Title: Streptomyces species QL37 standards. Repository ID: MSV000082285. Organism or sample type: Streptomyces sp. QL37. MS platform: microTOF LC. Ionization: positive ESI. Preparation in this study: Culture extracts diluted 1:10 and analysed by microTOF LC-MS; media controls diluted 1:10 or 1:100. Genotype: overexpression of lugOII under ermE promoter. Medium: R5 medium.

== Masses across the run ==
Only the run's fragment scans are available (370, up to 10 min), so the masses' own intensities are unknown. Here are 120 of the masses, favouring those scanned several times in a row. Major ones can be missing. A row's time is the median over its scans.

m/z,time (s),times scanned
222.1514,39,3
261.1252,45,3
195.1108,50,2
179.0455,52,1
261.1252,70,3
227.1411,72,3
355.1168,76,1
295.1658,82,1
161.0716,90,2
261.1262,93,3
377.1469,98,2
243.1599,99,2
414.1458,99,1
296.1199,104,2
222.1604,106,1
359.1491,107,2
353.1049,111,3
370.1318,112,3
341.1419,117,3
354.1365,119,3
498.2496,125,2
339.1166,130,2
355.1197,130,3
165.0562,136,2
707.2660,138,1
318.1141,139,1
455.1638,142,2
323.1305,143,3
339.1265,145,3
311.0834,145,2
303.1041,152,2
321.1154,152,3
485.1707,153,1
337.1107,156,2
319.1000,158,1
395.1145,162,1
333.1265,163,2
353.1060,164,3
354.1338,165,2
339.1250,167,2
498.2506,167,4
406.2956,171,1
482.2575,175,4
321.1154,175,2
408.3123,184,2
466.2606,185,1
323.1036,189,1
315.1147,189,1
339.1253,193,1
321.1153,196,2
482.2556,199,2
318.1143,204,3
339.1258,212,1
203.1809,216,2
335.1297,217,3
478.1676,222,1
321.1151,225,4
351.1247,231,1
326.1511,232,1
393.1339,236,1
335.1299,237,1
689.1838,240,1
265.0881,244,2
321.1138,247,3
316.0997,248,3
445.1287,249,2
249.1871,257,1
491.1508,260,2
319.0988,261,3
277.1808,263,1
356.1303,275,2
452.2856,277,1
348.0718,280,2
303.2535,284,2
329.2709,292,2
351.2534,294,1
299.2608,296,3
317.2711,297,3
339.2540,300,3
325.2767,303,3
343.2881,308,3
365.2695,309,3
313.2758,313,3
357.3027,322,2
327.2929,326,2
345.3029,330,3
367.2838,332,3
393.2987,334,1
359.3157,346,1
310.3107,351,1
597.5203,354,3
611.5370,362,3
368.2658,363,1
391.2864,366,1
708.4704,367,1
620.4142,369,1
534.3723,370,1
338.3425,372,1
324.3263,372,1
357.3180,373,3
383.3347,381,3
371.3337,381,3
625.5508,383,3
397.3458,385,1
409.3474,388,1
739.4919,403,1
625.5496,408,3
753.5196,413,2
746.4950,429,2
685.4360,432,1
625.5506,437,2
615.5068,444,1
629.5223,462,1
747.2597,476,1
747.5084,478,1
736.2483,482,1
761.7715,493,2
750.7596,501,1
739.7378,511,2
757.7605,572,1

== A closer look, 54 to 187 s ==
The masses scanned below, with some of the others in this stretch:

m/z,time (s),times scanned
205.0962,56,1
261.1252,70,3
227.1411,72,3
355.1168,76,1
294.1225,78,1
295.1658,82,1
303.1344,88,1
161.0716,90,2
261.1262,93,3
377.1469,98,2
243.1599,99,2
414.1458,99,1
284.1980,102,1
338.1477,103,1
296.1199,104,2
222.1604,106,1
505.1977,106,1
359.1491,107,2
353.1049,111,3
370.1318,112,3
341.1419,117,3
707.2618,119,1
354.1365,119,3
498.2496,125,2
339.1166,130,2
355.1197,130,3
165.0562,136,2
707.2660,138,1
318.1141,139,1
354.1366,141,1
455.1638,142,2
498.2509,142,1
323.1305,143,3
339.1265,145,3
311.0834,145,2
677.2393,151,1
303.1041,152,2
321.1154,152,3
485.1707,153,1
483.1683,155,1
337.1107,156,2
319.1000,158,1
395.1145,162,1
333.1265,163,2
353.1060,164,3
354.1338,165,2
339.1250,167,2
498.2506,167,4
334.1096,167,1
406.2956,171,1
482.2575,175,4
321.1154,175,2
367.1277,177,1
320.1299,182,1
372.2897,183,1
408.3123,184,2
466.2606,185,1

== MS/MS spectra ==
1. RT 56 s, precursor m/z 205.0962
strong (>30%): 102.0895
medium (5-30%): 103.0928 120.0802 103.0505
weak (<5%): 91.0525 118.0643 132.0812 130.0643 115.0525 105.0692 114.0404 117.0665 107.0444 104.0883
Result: Ion formula probably C11H13N2O2+. This scan alone may not settle the call. Much of the strong signal is not assigned to this ion.

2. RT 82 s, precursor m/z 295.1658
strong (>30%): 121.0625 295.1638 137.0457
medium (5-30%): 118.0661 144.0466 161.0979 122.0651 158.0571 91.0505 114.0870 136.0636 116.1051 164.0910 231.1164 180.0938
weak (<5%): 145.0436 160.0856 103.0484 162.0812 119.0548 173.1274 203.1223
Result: Formula candidates: C15H23N2O4+, score 0.29. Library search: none.

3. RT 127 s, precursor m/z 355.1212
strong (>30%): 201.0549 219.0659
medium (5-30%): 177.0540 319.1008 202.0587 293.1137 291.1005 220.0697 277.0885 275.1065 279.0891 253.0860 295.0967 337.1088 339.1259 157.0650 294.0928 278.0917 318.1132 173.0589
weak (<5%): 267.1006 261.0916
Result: Likely formula C20H18O6 ([M+H]+, ion C20H19O6+). Confidence 0.79.
Annotated peaks: 337.1088 C20H17O5+ (H2O lost) | 295.0967 C18H15O4+ (C2H4O2 lost) | 293.1137 C19H17O3+ (CH2O3 lost) | 291.1005 C19H15O3+ (CH2O2 + H2O lost) | 279.0891 C14H15O6+ (C6H4 lost) | 277.0885 C18H13O3+ (C2H6O3 lost) | 275.1065 C19H15O2+ (CH4O4 lost) | 267.1006 C17H15O3+ (C3H4O3 lost) | 261.0916 C18H13O2+ (C2H6O4 lost) | 253.0860 C16H13O3+ (C4H6O3 lost) | 219.0659 C12H11O4+ (C8H8O2 lost) | 201.0549 C12H9O3+ (C8H10O3 lost) | 177.0540 C10H9O3+ (C10H10O3 lost) | 173.0589 C11H9O2+ (C9H10O4 lost) | 157.0650 C11H9O+ (C9H10O5 lost)

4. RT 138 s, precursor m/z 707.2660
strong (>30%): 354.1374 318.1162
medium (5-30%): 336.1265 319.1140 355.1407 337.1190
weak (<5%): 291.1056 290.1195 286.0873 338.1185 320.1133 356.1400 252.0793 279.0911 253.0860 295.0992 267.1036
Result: Ion formula probably C40H39N2O10+. Confidence 0.70.
Annotated peaks: 318.1162 C13H20NO8+

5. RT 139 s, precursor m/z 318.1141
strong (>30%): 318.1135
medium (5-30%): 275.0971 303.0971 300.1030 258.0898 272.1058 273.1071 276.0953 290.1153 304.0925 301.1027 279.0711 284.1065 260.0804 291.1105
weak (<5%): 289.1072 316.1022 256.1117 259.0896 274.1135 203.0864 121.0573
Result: Losses from the precursor: H2O to 300.1030, CO to 290.1153, CH2O2 to 272.1058, C2H4O2 to 258.0898. Formula: undetermined. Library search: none.

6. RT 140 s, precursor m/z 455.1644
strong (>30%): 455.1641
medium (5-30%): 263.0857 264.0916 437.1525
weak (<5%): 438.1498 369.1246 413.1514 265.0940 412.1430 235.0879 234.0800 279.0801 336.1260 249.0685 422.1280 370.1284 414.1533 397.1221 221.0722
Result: Ion formula probably C27H23N2O5+. Confidence 0.59.
Annotated peaks: 455.1641 C27H23N2O5+ precursor | 437.1525 C27H21N2O4+ (H2O lost) | 413.1514 C25H21N2O4+ (C2H2O lost) | 369.1246 C23H17N2O3+ (C4H6O2 lost) | 279.0801 C21H11O+ (C6H12N2O4 lost) | 263.0857 C21H11+ (C6H12N2O5 lost) | 235.0879 C15H11N2O+

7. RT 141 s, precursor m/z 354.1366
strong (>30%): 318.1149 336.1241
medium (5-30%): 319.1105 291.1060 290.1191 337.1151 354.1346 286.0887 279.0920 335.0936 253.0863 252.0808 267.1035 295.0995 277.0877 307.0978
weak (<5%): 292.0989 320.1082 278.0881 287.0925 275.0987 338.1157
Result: Losses from the precursor: H2O to 336.1241, 2 H2O to 318.1149, CH2O2 + H2O to 290.1191. Formula: undetermined. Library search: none.

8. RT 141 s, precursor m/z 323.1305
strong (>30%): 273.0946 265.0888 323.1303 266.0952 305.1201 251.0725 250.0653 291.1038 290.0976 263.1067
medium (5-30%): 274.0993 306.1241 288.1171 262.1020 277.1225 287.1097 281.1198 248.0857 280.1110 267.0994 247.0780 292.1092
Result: The ion is C20H19O4+. Confidence 0.95.
Annotated peaks: 323.1303 C20H19O4+ precursor | 305.1201 C20H17O3+ (H2O lost) | 291.1038 C19H15O3+ (CH4O lost) | 287.1097 C20H15O2+ (2 H2O lost) | 281.1198 C18H17O3+ (C2H2O lost) | 277.1225 C19H17O2+ (CH2O2 lost) | 265.0888 C17H13O3+ (C3H6O lost) | 263.1067 C18H15O2+ (C2H4O2 lost) | 251.0725 C16H11O3+ (C4H8O lost) | 247.0780 C17H11O2+ (C3H8O2 lost)

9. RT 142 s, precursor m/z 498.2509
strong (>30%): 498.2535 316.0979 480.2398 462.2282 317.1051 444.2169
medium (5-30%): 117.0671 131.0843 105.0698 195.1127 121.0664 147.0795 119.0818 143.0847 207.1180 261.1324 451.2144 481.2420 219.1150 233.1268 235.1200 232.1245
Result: Ion formula probably C28H36NO7+. Confidence 0.55.
Annotated peaks: 498.2535 C28H36NO7+ precursor | 480.2398 C28H34NO6+ (H2O lost) | 462.2282 C28H32NO5+ (2 H2O lost) | 451.2144 C27H31O6+ (CH5NO lost) | 444.2169 C28H30NO4+ (3 H2O lost) | 317.1051 C17H17O6+ (C11H19NO lost) | 261.1324 C12H21O6+ | 219.1150 C17H15+ | 207.1180 C16H15+ | 147.0795 C10H11O+ | 143.0847 C11H11+ | 131.0843 C10H11+ | 121.0664 C8H9O+ | 105.0698 C8H9+

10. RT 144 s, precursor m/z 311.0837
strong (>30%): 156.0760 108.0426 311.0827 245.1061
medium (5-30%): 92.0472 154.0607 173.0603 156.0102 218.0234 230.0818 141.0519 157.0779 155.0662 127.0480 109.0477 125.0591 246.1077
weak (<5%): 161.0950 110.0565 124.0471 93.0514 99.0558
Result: Likely Sulfadimethoxine, COc1cc(NS(=O)(=O)c2ccc(N)cc2)nc(OC)n1 (C12H14N4O4S, [M+H]+). Confidence 0.76. Likely class: Benzene and substituted derivatives.
Structure candidates for C12H14N4O4S [M+H]+, most likely first: Sulfadimethoxine, COc1cc(NS(=O)(=O)c2ccc(N)cc2)nc(OC)n1: 0.76 | sulphamoprine, COc1cc(OC)nc(NS(=O)(=O)c2ccc(N)cc2)n1: 0.09 | Sulfadoxine, COc1ncnc(NS(=O)(=O)c2ccc(N)cc2)c1OC: 0.05 | none of these: 0.10
Annotated peaks: 311.0827 C12H15N4O4S+ precursor | 245.1061 C12H13N4O2+ (H2O2S lost) | 218.0234 C6H8N3O4S+ (*S(=O)(=O)Nc1cc(OC)nc(OC)n1) | 156.0760 C6H10N3O2+ (*Nc1cc(OC)nc(OC)n1) | 154.0607 C6H8N3O2+ (*Nc1cc(OC)nc(OC)n1) | 125.0591 C7H9O2+ (C5H6N4O2S lost)

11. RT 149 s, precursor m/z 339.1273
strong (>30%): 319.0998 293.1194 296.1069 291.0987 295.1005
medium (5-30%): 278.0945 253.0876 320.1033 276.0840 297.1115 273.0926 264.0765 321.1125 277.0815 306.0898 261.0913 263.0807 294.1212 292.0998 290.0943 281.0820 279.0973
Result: Likely formula C20H18O5 ([M+H]+, ion C20H19O5+). Confidence 0.83.
Annotated peaks: 321.1125 C20H17O4+ (H2O lost) | 293.1194 C19H17O3+ (CH2O2 lost) | 291.0987 C19H15O3+ (CH4O2 lost) | 281.0820 C17H13O4+ (C3H6O lost) | 273.0926 C19H13O2+ | 261.0913 C18H13O2+ (C2H6O3 lost) | 253.0876 C16H13O3+ (C4H6O2 lost)

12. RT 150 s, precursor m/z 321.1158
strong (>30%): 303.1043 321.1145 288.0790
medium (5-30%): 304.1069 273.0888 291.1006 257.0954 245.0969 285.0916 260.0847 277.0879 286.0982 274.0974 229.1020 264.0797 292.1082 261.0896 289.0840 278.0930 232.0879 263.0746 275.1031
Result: Ion formula probably C20H17O4+. Confidence 0.54.
Annotated peaks: 321.1145 C20H17O4+ precursor | 303.1043 C20H15O3+ (H2O lost) | 291.1006 C19H15O3+ (CH2O lost) | 285.0916 C20H13O2+ (2 H2O lost) | 277.0879 C18H13O3+ (C2H4O lost) | 273.0888 C19H13O2+ (CH4O2 lost) | 261.0896 C18H13O2+ (C2H4O2 lost) | 257.0954 C19H13O+ (CH2O2 + H2O lost) | 245.0969 C18H13O+ (C2H4O3 lost) | 229.1020 C18H13+ (C2H4O4 lost)

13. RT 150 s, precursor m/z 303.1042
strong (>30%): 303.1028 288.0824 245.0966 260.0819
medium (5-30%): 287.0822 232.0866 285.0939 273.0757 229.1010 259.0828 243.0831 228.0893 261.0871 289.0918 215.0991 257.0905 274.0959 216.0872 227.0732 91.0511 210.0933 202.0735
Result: Ion formula probably C20H15O3+.

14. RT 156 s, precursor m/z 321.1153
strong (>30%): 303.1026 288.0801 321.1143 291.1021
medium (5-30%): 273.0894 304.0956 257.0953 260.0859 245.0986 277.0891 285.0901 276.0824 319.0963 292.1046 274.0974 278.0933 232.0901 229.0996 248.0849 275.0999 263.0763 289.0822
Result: Ion formula probably C20H17O4+. Confidence 0.54.
Annotated peaks: 321.1143 C20H17O4+ precursor | 303.1026 C20H15O3+ (H2O lost) | 291.1021 C19H15O3+ (CH2O lost) | 285.0901 C20H13O2+ (2 H2O lost) | 277.0891 C18H13O3+ (C2H4O lost) | 273.0894 C19H13O2+ (CH4O2 lost) | 257.0953 C19H13O+ (CH2O2 + H2O lost) | 245.0986 C18H13O+ (C2H4O3 lost) | 229.0996 C18H13+ (C2H4O4 lost)

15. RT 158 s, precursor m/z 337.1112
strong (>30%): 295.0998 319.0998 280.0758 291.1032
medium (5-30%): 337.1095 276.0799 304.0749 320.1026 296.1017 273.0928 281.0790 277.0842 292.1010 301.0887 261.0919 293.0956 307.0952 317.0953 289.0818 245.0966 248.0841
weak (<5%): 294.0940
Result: Likely COc1cccc2c1C(=O)c1ccc3c(c1C2=O)C(=O)CC(C)(O)C3 (C20H16O5, [M+H]+). Confidence 0.81. Likely class: Angucyclines.
Structure candidates for C20H16O5 [M+H]+, most likely first: COc1cccc2c1C(=O)c1ccc3c(c1C2=O)C(=O)CC(C)(O)C3: 0.81 | none of these: 0.19
Annotated peaks: 337.1095 C20H17O5+ precursor | 319.0998 C20H15O4+ (H2O lost) | 307.0952 C19H15O4+ (CH2O lost) | 301.0887 C20H13O3+ (2 H2O lost) | 295.0998 C18H15O4+ (C2H2O lost) | 291.1032 C19H15O3+ (CH2O2 lost) | 273.0928 C19H13O2+ (CH2O2 + H2O lost) | 261.0919 C18H13O2+ (C2H4O3 lost) | 245.0966 C18H13O+ (C2H4O4 lost)

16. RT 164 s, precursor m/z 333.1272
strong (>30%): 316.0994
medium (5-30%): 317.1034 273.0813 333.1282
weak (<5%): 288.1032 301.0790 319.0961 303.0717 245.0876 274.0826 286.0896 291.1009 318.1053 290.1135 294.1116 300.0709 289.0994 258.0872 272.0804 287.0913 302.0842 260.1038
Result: Reads as metal adduct ion. Confidence 0.72.

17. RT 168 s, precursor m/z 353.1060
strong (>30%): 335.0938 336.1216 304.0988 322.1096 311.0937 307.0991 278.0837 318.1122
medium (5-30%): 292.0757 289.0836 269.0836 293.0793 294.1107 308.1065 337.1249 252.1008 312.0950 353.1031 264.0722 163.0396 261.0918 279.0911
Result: The ion is C20H17O6+. This scan alone may not settle the call. Much of the strong signal is not assigned to this ion.

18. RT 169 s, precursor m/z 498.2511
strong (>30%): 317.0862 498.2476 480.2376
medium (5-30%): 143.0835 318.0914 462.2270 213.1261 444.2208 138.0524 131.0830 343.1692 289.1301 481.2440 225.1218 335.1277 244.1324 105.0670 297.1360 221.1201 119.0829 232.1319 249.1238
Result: Losses from the precursor: H2O to 480.2376, 2 H2O to 462.2270, 3 H2O to 444.2208. Formula candidates: C26H37NNaO7+, score 0.16. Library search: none.

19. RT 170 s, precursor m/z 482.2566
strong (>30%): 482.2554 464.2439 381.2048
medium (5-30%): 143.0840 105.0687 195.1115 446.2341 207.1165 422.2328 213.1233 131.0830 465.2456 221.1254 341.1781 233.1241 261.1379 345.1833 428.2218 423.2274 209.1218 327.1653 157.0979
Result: Ion formula probably C28H36NO6+. Confidence 0.75.
Annotated peaks: 482.2554 C28H36NO6+ precursor | 464.2439 C28H34NO5+ (H2O lost) | 446.2341 C28H32NO4+ (2 H2O lost) | 428.2218 C28H30NO3+ (3 H2O lost) | 422.2328 C26H32NO4+ (C2H4O2 lost) | 381.2048 C24H29O4+ (C4H7NO2 lost) | 345.1833 C24H25O2+ (C4H11NO4 lost) | 341.1781 C21H25O4+ (C7H11NO2 lost) | 207.1165 C16H15+ | 143.0840 C11H11+ | 105.0687 C8H9+

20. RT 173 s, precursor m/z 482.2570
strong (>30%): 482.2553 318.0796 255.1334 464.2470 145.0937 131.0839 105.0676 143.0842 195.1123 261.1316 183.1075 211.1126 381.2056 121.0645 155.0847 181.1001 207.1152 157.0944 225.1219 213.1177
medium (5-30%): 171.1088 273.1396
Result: Ion formula probably C28H36NO6+. This scan alone may not settle the call. Confidence 0.73.
Annotated peaks: 482.2553 C28H36NO6+ precursor | 464.2470 C28H34NO5+ (H2O lost) | 381.2056 C24H29O4+ (C4H7NO2 lost) | 261.1316 C12H21O6+ | 211.1126 C15H15O+ | 207.1152 C16H15+ | 181.1001 C14H13+ | 155.0847 C12H11+ | 143.0842 C11H11+ | 131.0839 C10H11+ | 121.0645 C8H9O+

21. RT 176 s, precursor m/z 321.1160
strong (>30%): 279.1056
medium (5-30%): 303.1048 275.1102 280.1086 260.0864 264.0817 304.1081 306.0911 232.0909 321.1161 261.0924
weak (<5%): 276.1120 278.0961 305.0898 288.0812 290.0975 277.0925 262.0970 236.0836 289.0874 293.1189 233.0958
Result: Ion formula probably C20H17O4+. Much of the strong signal is not assigned to this ion.

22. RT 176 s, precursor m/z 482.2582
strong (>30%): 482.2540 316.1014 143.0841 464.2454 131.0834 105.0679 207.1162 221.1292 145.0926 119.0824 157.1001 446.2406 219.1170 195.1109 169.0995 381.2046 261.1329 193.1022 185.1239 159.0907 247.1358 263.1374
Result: Ion formula probably C28H36NO6+. This scan alone may not settle the call. Confidence 0.73.
Annotated peaks: 482.2540 C28H36NO6+ precursor | 464.2454 C28H34NO5+ (H2O lost) | 381.2046 C24H29O4+ (C4H7NO2 lost) | 261.1329 C12H21O6+ | 219.1170 C17H15+ | 207.1162 C16H15+ | 193.1022 C15H13+ | 169.0995 C13H13+ | 157.1001 C12H13+ | 143.0841 C11H11+

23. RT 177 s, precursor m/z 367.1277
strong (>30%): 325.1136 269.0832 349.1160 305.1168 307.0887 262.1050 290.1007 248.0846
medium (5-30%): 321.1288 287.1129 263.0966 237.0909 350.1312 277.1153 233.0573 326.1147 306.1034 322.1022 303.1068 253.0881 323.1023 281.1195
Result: Losses from the precursor: H2O to 349.1160, C2H2O to 325.1136, CH3NO to 322.1022, CH2O2 + H2O to 303.1068. Formula candidates: C18H20N2NaO5+, score 0.11. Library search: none.

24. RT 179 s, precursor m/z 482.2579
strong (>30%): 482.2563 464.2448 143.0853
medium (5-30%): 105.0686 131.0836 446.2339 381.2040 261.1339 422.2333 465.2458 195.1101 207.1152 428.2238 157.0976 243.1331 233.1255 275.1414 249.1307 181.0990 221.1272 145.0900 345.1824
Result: Ion formula probably C28H36NO6+. Confidence 0.75.
Annotated peaks: 482.2563 C28H36NO6+ precursor | 464.2448 C28H34NO5+ (H2O lost) | 446.2339 C28H32NO4+ (2 H2O lost) | 428.2238 C28H30NO3+ (3 H2O lost) | 422.2333 C26H32NO4+ (C2H4O2 lost) | 381.2040 C24H29O4+ (C4H7NO2 lost) | 345.1824 C24H25O2+ (C4H11NO4 lost) | 275.1414 C20H19O+ | 261.1339 C12H21O6+ | 249.1307 C11H21O6+ | 207.1152 C16H15+ | 181.0990 C14H13+ | 143.0853 C11H11+ | 131.0836 C10H11+ | 105.0686 C8H9+

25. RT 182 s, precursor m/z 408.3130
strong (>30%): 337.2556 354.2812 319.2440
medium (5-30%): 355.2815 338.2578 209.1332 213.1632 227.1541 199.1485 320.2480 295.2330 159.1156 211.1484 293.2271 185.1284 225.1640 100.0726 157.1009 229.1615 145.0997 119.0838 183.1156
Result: Tentatively CC(CCC(N)=O)C1CCC2C3C(O)CC4CC(O)CCC4(C)C3CC(O)C12C or a related isomer (C24H41NO4, [M+H]+). Confidence 0.52. Likely class: Steroids and steroid derivatives.
Structure candidates for C24H41NO4 [M+H]+, most likely first: CC(CCC(N)=O)C1CCC2C3C(O)CC4CC(O)CCC4(C)C3CC(O)C12C: 0.41 | CC(CCC(=O)O)C1CCC2C3C(O)CC4CC(N)CCC4(C)C3CC(O)C12C: 0.07 | none of these: 0.52
Annotated peaks: 355.2815 C21H39O4+ (C3H3N lost) | 354.2812 C24H36NO+ (3 H2O lost) | 337.2556 C24H33O+ | 319.2440 C24H31+ | 293.2271 C22H29+ | 213.1632 C16H21+ | 211.1484 C16H19+ | 209.1332 C16H17+ | 199.1485 C15H19+ | 183.1156 C14H15+ | 159.1156 C12H15+ | 157.1009 C12H13+ | 145.0997 C11H13+ | 119.0838 C9H11+

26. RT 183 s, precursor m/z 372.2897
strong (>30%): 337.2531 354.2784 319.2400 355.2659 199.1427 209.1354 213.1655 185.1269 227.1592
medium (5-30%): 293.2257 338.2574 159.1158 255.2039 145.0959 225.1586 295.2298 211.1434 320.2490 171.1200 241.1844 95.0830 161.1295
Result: Appears at about the same time as scan 25, and together they fit one molecule, C24H41NO4, as [M+H]+ there and [M+H-2H2O]+ here. That would make the ion C24H38NO2+.
Annotated peaks: 355.2659 C24H35O2+ (NH3 lost) | 354.2784 C24H36NO+ (H2O lost) | 337.2531 C24H33O+ (H2O + NH3 lost) | 319.2400 C24H31+ (2 H2O + NH3 lost) | 293.2257 C22H29+ | 213.1655 C16H21+ (C8H17NO2 lost) | 159.1158 C12H15+

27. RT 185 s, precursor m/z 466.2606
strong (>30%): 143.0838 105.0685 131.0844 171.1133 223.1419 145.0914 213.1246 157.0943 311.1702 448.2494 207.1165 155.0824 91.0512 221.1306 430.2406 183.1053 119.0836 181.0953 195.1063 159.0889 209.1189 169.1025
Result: Losses from the precursor: H2O to 448.2494, 2 H2O to 430.2406. Formula: undetermined. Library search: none.

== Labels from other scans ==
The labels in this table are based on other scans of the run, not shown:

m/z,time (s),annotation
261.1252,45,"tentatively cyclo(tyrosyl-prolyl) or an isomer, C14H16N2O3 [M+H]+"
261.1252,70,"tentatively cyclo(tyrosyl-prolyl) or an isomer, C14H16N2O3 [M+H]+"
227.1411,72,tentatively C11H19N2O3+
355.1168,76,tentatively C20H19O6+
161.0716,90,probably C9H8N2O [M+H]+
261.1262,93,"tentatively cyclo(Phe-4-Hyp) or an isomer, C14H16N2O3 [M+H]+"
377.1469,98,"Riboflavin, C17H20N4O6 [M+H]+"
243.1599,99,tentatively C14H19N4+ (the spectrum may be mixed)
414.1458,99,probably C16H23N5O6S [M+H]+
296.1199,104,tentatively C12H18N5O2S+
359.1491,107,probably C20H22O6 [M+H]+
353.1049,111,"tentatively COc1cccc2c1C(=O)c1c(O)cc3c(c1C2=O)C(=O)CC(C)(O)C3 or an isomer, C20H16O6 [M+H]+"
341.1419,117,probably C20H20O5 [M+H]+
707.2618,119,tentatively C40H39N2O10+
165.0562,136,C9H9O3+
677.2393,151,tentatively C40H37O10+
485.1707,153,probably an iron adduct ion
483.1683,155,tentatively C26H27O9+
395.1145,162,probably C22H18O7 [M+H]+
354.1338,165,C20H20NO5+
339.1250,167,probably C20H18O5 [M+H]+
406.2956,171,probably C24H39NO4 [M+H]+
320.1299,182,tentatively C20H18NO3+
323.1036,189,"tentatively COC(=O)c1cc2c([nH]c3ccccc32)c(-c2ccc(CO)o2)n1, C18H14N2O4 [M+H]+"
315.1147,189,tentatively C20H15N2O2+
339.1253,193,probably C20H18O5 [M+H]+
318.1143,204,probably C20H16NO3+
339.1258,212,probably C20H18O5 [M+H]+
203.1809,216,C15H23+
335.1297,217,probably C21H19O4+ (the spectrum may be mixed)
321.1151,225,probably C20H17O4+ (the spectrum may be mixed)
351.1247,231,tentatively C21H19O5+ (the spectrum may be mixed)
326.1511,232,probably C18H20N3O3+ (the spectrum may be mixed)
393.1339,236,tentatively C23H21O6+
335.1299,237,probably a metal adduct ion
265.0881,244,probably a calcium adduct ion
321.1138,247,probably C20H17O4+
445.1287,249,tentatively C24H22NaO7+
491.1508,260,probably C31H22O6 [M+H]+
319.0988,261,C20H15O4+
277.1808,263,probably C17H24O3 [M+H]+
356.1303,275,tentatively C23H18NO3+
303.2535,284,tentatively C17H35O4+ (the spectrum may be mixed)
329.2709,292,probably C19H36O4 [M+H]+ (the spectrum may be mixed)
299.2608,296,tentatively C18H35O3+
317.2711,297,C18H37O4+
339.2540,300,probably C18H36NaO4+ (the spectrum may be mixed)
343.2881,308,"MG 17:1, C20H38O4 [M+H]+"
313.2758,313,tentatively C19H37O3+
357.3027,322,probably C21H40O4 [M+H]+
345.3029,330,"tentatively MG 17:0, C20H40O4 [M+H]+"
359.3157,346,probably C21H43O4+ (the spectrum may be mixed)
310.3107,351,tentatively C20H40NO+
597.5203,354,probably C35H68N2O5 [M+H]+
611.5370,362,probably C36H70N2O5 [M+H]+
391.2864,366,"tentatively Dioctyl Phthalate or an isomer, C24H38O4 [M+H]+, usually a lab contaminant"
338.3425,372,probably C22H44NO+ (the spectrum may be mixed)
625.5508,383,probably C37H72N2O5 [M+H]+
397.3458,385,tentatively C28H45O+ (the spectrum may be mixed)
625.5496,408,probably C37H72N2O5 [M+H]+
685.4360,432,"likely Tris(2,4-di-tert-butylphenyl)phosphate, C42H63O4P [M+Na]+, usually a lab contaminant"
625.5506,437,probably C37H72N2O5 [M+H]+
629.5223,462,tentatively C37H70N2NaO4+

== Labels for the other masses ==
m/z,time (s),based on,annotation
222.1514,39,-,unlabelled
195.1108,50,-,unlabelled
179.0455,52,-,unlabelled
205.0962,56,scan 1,tentatively C11H13N2O2+ (the spectrum may be mixed)
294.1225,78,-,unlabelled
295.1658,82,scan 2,unlabelled
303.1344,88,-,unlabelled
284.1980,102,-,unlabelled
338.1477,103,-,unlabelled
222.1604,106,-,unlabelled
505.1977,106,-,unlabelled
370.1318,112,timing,probably [M+NH4]+ of the molecule that gives 353.1049 (C20H16O6)
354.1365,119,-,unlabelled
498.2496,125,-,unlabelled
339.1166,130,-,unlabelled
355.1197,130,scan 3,probably C20H18O6 [M+H]+
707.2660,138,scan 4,tentatively C40H39N2O10+
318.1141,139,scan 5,unlabelled
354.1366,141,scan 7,unlabelled
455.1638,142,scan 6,tentatively C27H23N2O5+
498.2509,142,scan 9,tentatively C28H36NO7+
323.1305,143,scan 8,C20H19O4+
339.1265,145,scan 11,probably C20H18O5 [M+H]+
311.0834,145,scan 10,"likely Sulfadimethoxine, C12H14N4O4S [M+H]+, often an added standard"
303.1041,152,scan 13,tentatively C20H15O3+
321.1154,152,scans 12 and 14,tentatively C20H17O4+
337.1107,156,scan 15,"likely COc1cccc2c1C(=O)c1ccc3c(c1C2=O)C(=O)CC(C)(O)C3, C20H16O5 [M+H]+"
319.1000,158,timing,probably [M+H-H2O]+ of the molecule that gives 337.1107 (C20H16O5)
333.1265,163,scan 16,probably a metal adduct ion
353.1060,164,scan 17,probably C20H17O6+ (the spectrum may be mixed)
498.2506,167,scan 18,unlabelled
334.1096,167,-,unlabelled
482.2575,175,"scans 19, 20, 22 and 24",tentatively C28H36NO6+
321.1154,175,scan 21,tentatively C20H17O4+ (the spectrum may be mixed)
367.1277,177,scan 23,unlabelled
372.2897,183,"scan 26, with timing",probably [M+H-2H2O]+ of the molecule that gives 408.3123 (C24H41NO4)
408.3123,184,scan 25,"tentatively CC(CCC(N)=O)C1CCC2C3C(O)CC4CC(O)CCC4(C)C3CC(O)C12C or an isomer, C24H41NO4 [M+H]+"
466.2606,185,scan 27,unlabelled
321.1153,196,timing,probably [M+H-H2O]+ of the molecule that gives 339.1253 (C20H18O5)
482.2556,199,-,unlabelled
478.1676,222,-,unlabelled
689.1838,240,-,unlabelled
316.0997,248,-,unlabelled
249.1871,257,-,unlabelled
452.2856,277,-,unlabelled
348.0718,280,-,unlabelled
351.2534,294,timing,probably [M+Na]+ of the molecule that gives 329.2709 (C19H36O4)
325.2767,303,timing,probably [M+H-H2O]+ of the molecule that gives 343.2881 (MG 17:1)
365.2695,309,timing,probably [M+Na]+ of the molecule that gives 343.2881 (MG 17:1)
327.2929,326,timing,probably [M+H-H2O]+ of the molecule that gives 345.3029 (tentatively MG 17:0)
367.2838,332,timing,probably [M+Na]+ of the molecule that gives 345.3029 (tentatively MG 17:0)
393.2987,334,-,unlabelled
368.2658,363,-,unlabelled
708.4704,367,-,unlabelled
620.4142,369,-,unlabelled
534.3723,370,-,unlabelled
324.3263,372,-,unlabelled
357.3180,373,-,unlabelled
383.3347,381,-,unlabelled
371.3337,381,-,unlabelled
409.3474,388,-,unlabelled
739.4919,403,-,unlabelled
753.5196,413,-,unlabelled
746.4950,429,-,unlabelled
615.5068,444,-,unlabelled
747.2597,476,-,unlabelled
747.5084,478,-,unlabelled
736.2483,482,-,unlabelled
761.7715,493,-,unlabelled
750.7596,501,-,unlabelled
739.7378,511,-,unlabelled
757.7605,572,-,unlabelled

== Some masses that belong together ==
- At 111 s, 2 masses probably come from one molecule, tentatively COc1cccc2c1C(=O)c1c(O)cc3c(c1C2=O)C(=O)CC(C)(O)C3 or an isomer (C20H16O6): 353.1049 [M+H]+ and 370.1318 [M+NH4]+.
- At 156 s, 2 masses probably come from one molecule, likely COc1cccc2c1C(=O)c1ccc3c(c1C2=O)C(=O)CC(C)(O)C3 (C20H16O5): 337.1107 [M+H]+ and 319.1000 [M+H-H2O]+.
- At 184 s, 2 masses probably come from one molecule, tentatively CC(CCC(N)=O)C1CCC2C3C(O)CC4CC(O)CCC4(C)C3CC(O)C12C or an isomer (C24H41NO4): 408.3123 [M+H]+ and 372.2897 [M+H-2H2O]+.
- At 193 s, 2 masses probably come from one molecule, C20H18O5: 339.1253 [M+H]+ and 321.1153 [M+H-H2O]+.
- At 292 s, 2 masses probably come from one molecule, C19H36O4: 329.2709 [M+H]+ and 351.2534 [M+Na]+.
- At 308 s, 3 masses probably come from one molecule, MG 17:1 (C20H38O4): 343.2881 [M+H]+, 365.2695 [M+Na]+ and 325.2767 [M+H-H2O]+.
- At 330 s, 3 masses probably come from one molecule, tentatively MG 17:0 (C20H40O4): 345.3029 [M+H]+, 367.2838 [M+Na]+ and 327.2929 [M+H-H2O]+.